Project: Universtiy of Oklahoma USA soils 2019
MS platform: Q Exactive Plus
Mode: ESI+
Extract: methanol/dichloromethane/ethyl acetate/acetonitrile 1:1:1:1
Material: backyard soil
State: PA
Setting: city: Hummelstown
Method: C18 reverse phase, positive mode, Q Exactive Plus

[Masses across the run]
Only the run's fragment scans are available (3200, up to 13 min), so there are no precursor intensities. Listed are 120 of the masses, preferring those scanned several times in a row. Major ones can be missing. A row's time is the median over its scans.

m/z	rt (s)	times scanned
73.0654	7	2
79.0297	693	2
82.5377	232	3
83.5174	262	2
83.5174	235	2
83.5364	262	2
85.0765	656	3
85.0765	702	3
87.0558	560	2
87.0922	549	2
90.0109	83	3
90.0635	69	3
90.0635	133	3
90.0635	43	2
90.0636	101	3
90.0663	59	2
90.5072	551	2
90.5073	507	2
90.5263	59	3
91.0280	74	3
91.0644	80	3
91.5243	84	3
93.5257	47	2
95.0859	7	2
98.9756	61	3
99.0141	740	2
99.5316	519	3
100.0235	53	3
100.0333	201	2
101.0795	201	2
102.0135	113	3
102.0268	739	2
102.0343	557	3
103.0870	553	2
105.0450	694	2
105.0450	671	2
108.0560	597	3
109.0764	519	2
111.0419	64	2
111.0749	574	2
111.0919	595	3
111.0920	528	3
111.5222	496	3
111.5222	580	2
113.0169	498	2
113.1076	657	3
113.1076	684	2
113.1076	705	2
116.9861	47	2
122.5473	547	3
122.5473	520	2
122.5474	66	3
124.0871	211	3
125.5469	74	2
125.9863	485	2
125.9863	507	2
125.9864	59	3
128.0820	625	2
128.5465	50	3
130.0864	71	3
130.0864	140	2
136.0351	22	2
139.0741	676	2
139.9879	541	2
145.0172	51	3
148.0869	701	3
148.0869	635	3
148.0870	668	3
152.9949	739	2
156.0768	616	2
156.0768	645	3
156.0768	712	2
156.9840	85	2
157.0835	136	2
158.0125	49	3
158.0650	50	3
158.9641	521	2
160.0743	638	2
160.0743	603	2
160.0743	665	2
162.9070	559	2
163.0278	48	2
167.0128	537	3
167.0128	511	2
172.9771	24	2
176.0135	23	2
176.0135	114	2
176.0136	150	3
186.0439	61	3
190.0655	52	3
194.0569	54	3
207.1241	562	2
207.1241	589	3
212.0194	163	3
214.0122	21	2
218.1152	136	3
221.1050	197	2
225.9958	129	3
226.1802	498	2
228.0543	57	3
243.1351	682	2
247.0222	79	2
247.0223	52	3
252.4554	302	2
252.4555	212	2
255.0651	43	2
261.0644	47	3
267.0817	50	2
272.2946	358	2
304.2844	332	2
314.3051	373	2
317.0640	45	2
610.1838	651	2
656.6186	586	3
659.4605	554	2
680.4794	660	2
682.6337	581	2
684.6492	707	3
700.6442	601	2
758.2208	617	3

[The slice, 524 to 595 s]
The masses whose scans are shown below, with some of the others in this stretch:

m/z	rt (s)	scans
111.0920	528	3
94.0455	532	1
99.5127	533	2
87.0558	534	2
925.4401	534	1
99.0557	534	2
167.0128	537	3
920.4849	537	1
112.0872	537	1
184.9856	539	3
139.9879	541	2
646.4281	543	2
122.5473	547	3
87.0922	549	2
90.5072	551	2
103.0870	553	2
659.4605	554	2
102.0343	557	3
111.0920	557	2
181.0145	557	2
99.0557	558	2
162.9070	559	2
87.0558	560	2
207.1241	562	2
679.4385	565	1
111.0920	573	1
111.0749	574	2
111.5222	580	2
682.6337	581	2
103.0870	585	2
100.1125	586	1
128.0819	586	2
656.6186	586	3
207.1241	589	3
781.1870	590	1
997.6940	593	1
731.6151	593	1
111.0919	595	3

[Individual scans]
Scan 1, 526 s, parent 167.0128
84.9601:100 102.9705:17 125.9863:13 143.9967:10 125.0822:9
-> Reads as inorganic or metal-containing ion. (p = 0.80)

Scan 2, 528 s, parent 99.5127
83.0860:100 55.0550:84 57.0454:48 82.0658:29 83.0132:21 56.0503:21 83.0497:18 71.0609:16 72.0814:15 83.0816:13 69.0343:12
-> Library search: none. No formula scored well.

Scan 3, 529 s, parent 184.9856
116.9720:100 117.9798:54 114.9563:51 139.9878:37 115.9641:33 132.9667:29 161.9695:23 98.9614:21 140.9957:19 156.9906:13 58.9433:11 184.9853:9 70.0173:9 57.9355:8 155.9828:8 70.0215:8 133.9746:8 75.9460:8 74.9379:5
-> Reads as inorganic or metal-containing ion. (p = 0.80)

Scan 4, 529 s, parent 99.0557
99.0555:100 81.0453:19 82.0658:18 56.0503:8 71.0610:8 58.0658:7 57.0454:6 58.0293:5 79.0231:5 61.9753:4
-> Ion C4H7N2O+, likely [M+H]+ of C4H6N2O; structure open. (p = 0.88).
Peaks:
56.0503 = C3H6N+ (HNCO lost)
57.0454 = C2H5N2+ (C2H2O lost)
58.0293 = C2H4NO+ (C2H3N lost)
71.0610 = C3H7N2+ (CO lost)
81.0453 = C4H5N2+ (H2O lost)
99.0555 = precursor

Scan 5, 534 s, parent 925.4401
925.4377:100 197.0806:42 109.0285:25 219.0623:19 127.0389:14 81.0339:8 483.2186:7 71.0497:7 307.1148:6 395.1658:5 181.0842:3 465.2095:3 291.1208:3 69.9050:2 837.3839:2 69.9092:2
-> Ion C44H70NaO19+, likely [M+Na]+ of C44H70O19; structure open. (p = 0.75).
Peaks:
71.0497 = C4H7O+
81.0339 = C5H5O+
109.0285 = C6H5O2+
127.0389 = C6H7O3+
181.0842 = C8H14NaO3+
197.0806 = C10H13O4+
219.0623 = C10H12NaO4+
291.1208 = C14H20NaO5+
307.1148 = C14H20NaO6+
395.1658 = C27H23O3+
925.4377 = precursor
Structure candidates for C44H70O19 [M+Na]+, most likely first:
CC(C)C(=O)OCC1OC(OC2(COC(=O)C(C)C)OC(COC(=O)C(C)C)C(OC(=O)C(C)C)C2OC(=O)C(C)C)C(OC(=O)C(C)C)C(OC(=O)C(C)C)C1OC(=O)C(C)C: 0.24
CCCC(=O)OCC1OC(OC2C(COC(=O)CCC)OC(COC(=O)CCC)(OC(=O)CCC)C2OC(=O)CCC)C(OC(=O)CCC)C(OC(=O)CCC)C1OC(=O)CCC: 0.11
CC(C)C(=O)OCC1OC(OC2C(COC(=O)C(C)C)OC(OC(=O)C(C)C)C(OC(=O)C(C)C)C2OC(=O)C(C)C)C(OC(=O)C(C)C)C(OC(=O)C(C)C)C1OC(=O)C(C)C: 0.08
CC(C)C(=O)OCC1OC(OC2OC(COC(=O)C(C)C)C(OC(=O)C(C)C)C(OC(=O)C(C)C)C2OC(=O)C(C)C)C(OC(=O)C(C)C)C(OC(=O)C(C)C)C1OC(=O)C(C)C: 0.07
CCCC(=O)OCC1OC(OC2(COC(=O)CCC)OC(COC(=O)CCC)C(OC(=O)CCC)C2OC(=O)CCC)C(OC(=O)CCC)C(OC(=O)CCC)C1OC(=O)CCC: 0.07
something else: 0.43

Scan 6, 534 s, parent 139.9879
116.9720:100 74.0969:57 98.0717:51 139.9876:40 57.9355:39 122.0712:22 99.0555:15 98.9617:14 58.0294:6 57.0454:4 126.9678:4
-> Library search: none. No formula scored well.

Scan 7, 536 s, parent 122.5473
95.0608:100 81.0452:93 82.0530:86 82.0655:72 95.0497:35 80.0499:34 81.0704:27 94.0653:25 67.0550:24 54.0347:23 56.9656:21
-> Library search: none. No formula scored well.

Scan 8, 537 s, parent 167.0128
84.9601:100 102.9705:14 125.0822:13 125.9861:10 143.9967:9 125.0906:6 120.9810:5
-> Reads as inorganic or metal-containing ion. (p = 0.80)

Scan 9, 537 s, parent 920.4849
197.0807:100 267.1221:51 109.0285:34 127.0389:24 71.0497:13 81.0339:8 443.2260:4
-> Comes out with scan 5, and the two masses fit one molecule, C44H70O19, as [M+Na]+ there and [M+NH4]+ here. That would make the ion C44H74NO19+.
Peaks:
71.0497 = C4H7O+
81.0339 = C5H5O+
109.0285 = C6H5O2+
127.0389 = C6H7O3+
197.0807 = C10H13O4+
267.1221 = C14H19O5+
Structure candidates for C44H70O19 [M+NH4]+, most likely first:
CC(C)C(=O)OCC1OC(OC2(COC(=O)C(C)C)OC(COC(=O)C(C)C)C(OC(=O)C(C)C)C2OC(=O)C(C)C)C(OC(=O)C(C)C)C(OC(=O)C(C)C)C1OC(=O)C(C)C: 0.24
CC(C)C(=O)OCC1OC(OC2OC(COC(=O)C(C)C)C(OC(=O)C(C)C)C(OC(=O)C(C)C)C2OC(=O)C(C)C)C(OC(=O)C(C)C)C(OC(=O)C(C)C)C1OC(=O)C(C)C: 0.11
CC(C)C(=O)OCC1OC(OC2C(COC(=O)C(C)C)OC(OC(=O)C(C)C)C(OC(=O)C(C)C)C2OC(=O)C(C)C)C(OC(=O)C(C)C)C(OC(=O)C(C)C)C1OC(=O)C(C)C: 0.10
CCCC(=O)OCC1OC(OC2C(COC(=O)CCC)OC(OC(=O)CCC)C(OC(=O)CCC)C2OC(=O)CCC)C(OC(=O)CCC)C(OC(=O)CCC)C1OC(=O)CCC: 0.06
CCCC(=O)OCC1OC(OC2(COC(=O)CCC)OC(COC(=O)CCC)C(OC(=O)CCC)C2OC(=O)CCC)C(OC(=O)CCC)C(OC(=O)CCC)C1OC(=O)CCC: 0.06
something else: 0.43

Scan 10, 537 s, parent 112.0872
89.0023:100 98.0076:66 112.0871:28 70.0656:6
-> Ion C5H10N3+, likely [M+H]+ of C5H9N3; structure open. Much of the strong signal is not assigned to this ion.

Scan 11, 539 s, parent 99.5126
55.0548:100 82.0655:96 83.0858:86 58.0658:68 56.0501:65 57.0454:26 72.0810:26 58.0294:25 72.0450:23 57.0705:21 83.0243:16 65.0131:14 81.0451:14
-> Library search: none. No formula scored well.

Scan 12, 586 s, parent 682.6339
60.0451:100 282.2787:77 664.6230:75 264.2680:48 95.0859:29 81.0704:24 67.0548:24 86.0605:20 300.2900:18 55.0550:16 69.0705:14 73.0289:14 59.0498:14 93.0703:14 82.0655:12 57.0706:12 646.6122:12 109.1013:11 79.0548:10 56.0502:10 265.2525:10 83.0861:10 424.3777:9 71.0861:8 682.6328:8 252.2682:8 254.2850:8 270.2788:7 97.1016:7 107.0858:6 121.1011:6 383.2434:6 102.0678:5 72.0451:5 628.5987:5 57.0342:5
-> Tentatively the lipid Cer 42:1;O4 (C42H83NO5, [M+H]+). (p = 0.52).
Peaks:
55.0550 = C4H7+
56.0502 = C3H6N+
57.0342 = C3H5O+
57.0706 = C4H9+
59.0498 = C3H7O+
60.0451 = C2H6NO+
67.0548 = C5H7+
69.0705 = C5H9+
71.0861 = C5H11+
72.0451 = C3H6NO+
73.0289 = C3H5O2+
79.0548 = C6H7+
81.0704 = C6H9+
82.0655 = C5H8N+
83.0861 = C6H11+
86.0605 = C4H8NO+
93.0703 = C7H9+
95.0859 = C7H11+
97.1016 = C7H13+
107.0858 = C8H11+
109.1013 = C8H13+
121.1011 = C9H13+
252.2682 = C17H34N+
254.2850 = C17H36N+
264.2680 = C18H34N+
265.2525 = C18H33O+
270.2788 = C17H36NO+
282.2787 = C18H36NO+
300.2900 = C18H38NO2+
424.3777 = C26H50NO3+
646.6122 = C42H80NO3+ (2 H2O lost)
664.6230 = C42H82NO4+ (H2O lost)
682.6328 = precursor

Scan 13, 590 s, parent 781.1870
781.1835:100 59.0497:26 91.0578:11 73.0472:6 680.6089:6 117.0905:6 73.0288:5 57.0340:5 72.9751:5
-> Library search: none. No formula scored well. Fragments with one fitting formula: 73.0288 C3H5O2+, 59.0497 C3H7O+, 57.0340 C3H5O+.

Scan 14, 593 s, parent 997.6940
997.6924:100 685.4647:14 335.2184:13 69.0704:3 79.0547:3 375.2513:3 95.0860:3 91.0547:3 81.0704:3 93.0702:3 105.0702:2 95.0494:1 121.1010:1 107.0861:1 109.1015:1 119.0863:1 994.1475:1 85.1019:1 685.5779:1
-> Tentative composition C57H98NaO12+.
Peaks:
69.0704 = C5H9+
79.0547 = C6H7+
81.0704 = C6H9+
85.1019 = C6H13+
91.0547 = C7H7+
93.0702 = C7H9+
95.0494 = C6H7O+
95.0860 = C7H11+
105.0702 = C8H9+
107.0861 = C8H11+
109.1015 = C8H13+
119.0863 = C9H11+
121.1010 = C9H13+
335.2184 = C18H32NaO4+
375.2513 = C21H36NaO4+
685.4647 = C39H66NaO8+
997.6924 = precursor

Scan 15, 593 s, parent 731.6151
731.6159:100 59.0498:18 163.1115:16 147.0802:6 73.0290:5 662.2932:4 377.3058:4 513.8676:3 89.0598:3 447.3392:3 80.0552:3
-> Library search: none. Candidate ion formulas, none certain: C41H83N2O8+, score 0.37; C46H83O6+, score 0.15. Fragments with one fitting formula: 89.0598 C4H9O2+, 73.0290 C3H5O2+, 59.0498 C3H7O+. Commonly read as 89.0598 (polyethylene glycol unit), though other structures fit.

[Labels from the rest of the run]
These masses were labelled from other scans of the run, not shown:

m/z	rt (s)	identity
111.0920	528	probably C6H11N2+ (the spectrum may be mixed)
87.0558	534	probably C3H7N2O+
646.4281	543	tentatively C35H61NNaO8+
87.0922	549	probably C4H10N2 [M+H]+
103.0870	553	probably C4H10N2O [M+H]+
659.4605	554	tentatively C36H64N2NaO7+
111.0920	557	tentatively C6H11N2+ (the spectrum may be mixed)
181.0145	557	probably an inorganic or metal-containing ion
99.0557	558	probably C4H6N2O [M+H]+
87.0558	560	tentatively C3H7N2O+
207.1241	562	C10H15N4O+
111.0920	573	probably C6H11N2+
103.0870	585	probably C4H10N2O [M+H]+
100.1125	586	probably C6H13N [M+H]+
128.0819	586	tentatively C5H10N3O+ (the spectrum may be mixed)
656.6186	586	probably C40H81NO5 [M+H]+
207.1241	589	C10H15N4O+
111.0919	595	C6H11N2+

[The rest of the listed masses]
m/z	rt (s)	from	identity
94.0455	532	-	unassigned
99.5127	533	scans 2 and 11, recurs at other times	unassigned (perhaps background, or a peak's tail)
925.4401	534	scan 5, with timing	probably [M+Na]+ of the molecule that gives 920.4849 (C44H70O19)
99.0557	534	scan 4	probably C4H6N2O [M+H]+
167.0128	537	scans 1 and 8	probably an inorganic or metal-containing ion
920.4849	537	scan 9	probably C44H70O19 [M+NH4]+
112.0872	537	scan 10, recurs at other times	probably C5H9N3 [M+H]+ (the spectrum may be mixed) (perhaps background, or a peak's tail)
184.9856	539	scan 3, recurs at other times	probably an inorganic or metal-containing ion (perhaps background, or a peak's tail)
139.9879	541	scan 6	unassigned
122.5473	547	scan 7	unassigned
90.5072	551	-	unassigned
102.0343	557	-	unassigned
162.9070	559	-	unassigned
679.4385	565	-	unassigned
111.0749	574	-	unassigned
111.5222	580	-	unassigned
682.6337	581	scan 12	tentatively Cer 42:1;O4, C42H83NO5 [M+H]+
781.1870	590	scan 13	unassigned
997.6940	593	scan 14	tentatively C57H98NaO12+
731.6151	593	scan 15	unassigned

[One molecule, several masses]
- At 537 s, 2 masses probably come from one molecule, C44H70O19: 920.4849 [M+NH4]+ and 925.4401 [M+Na]+.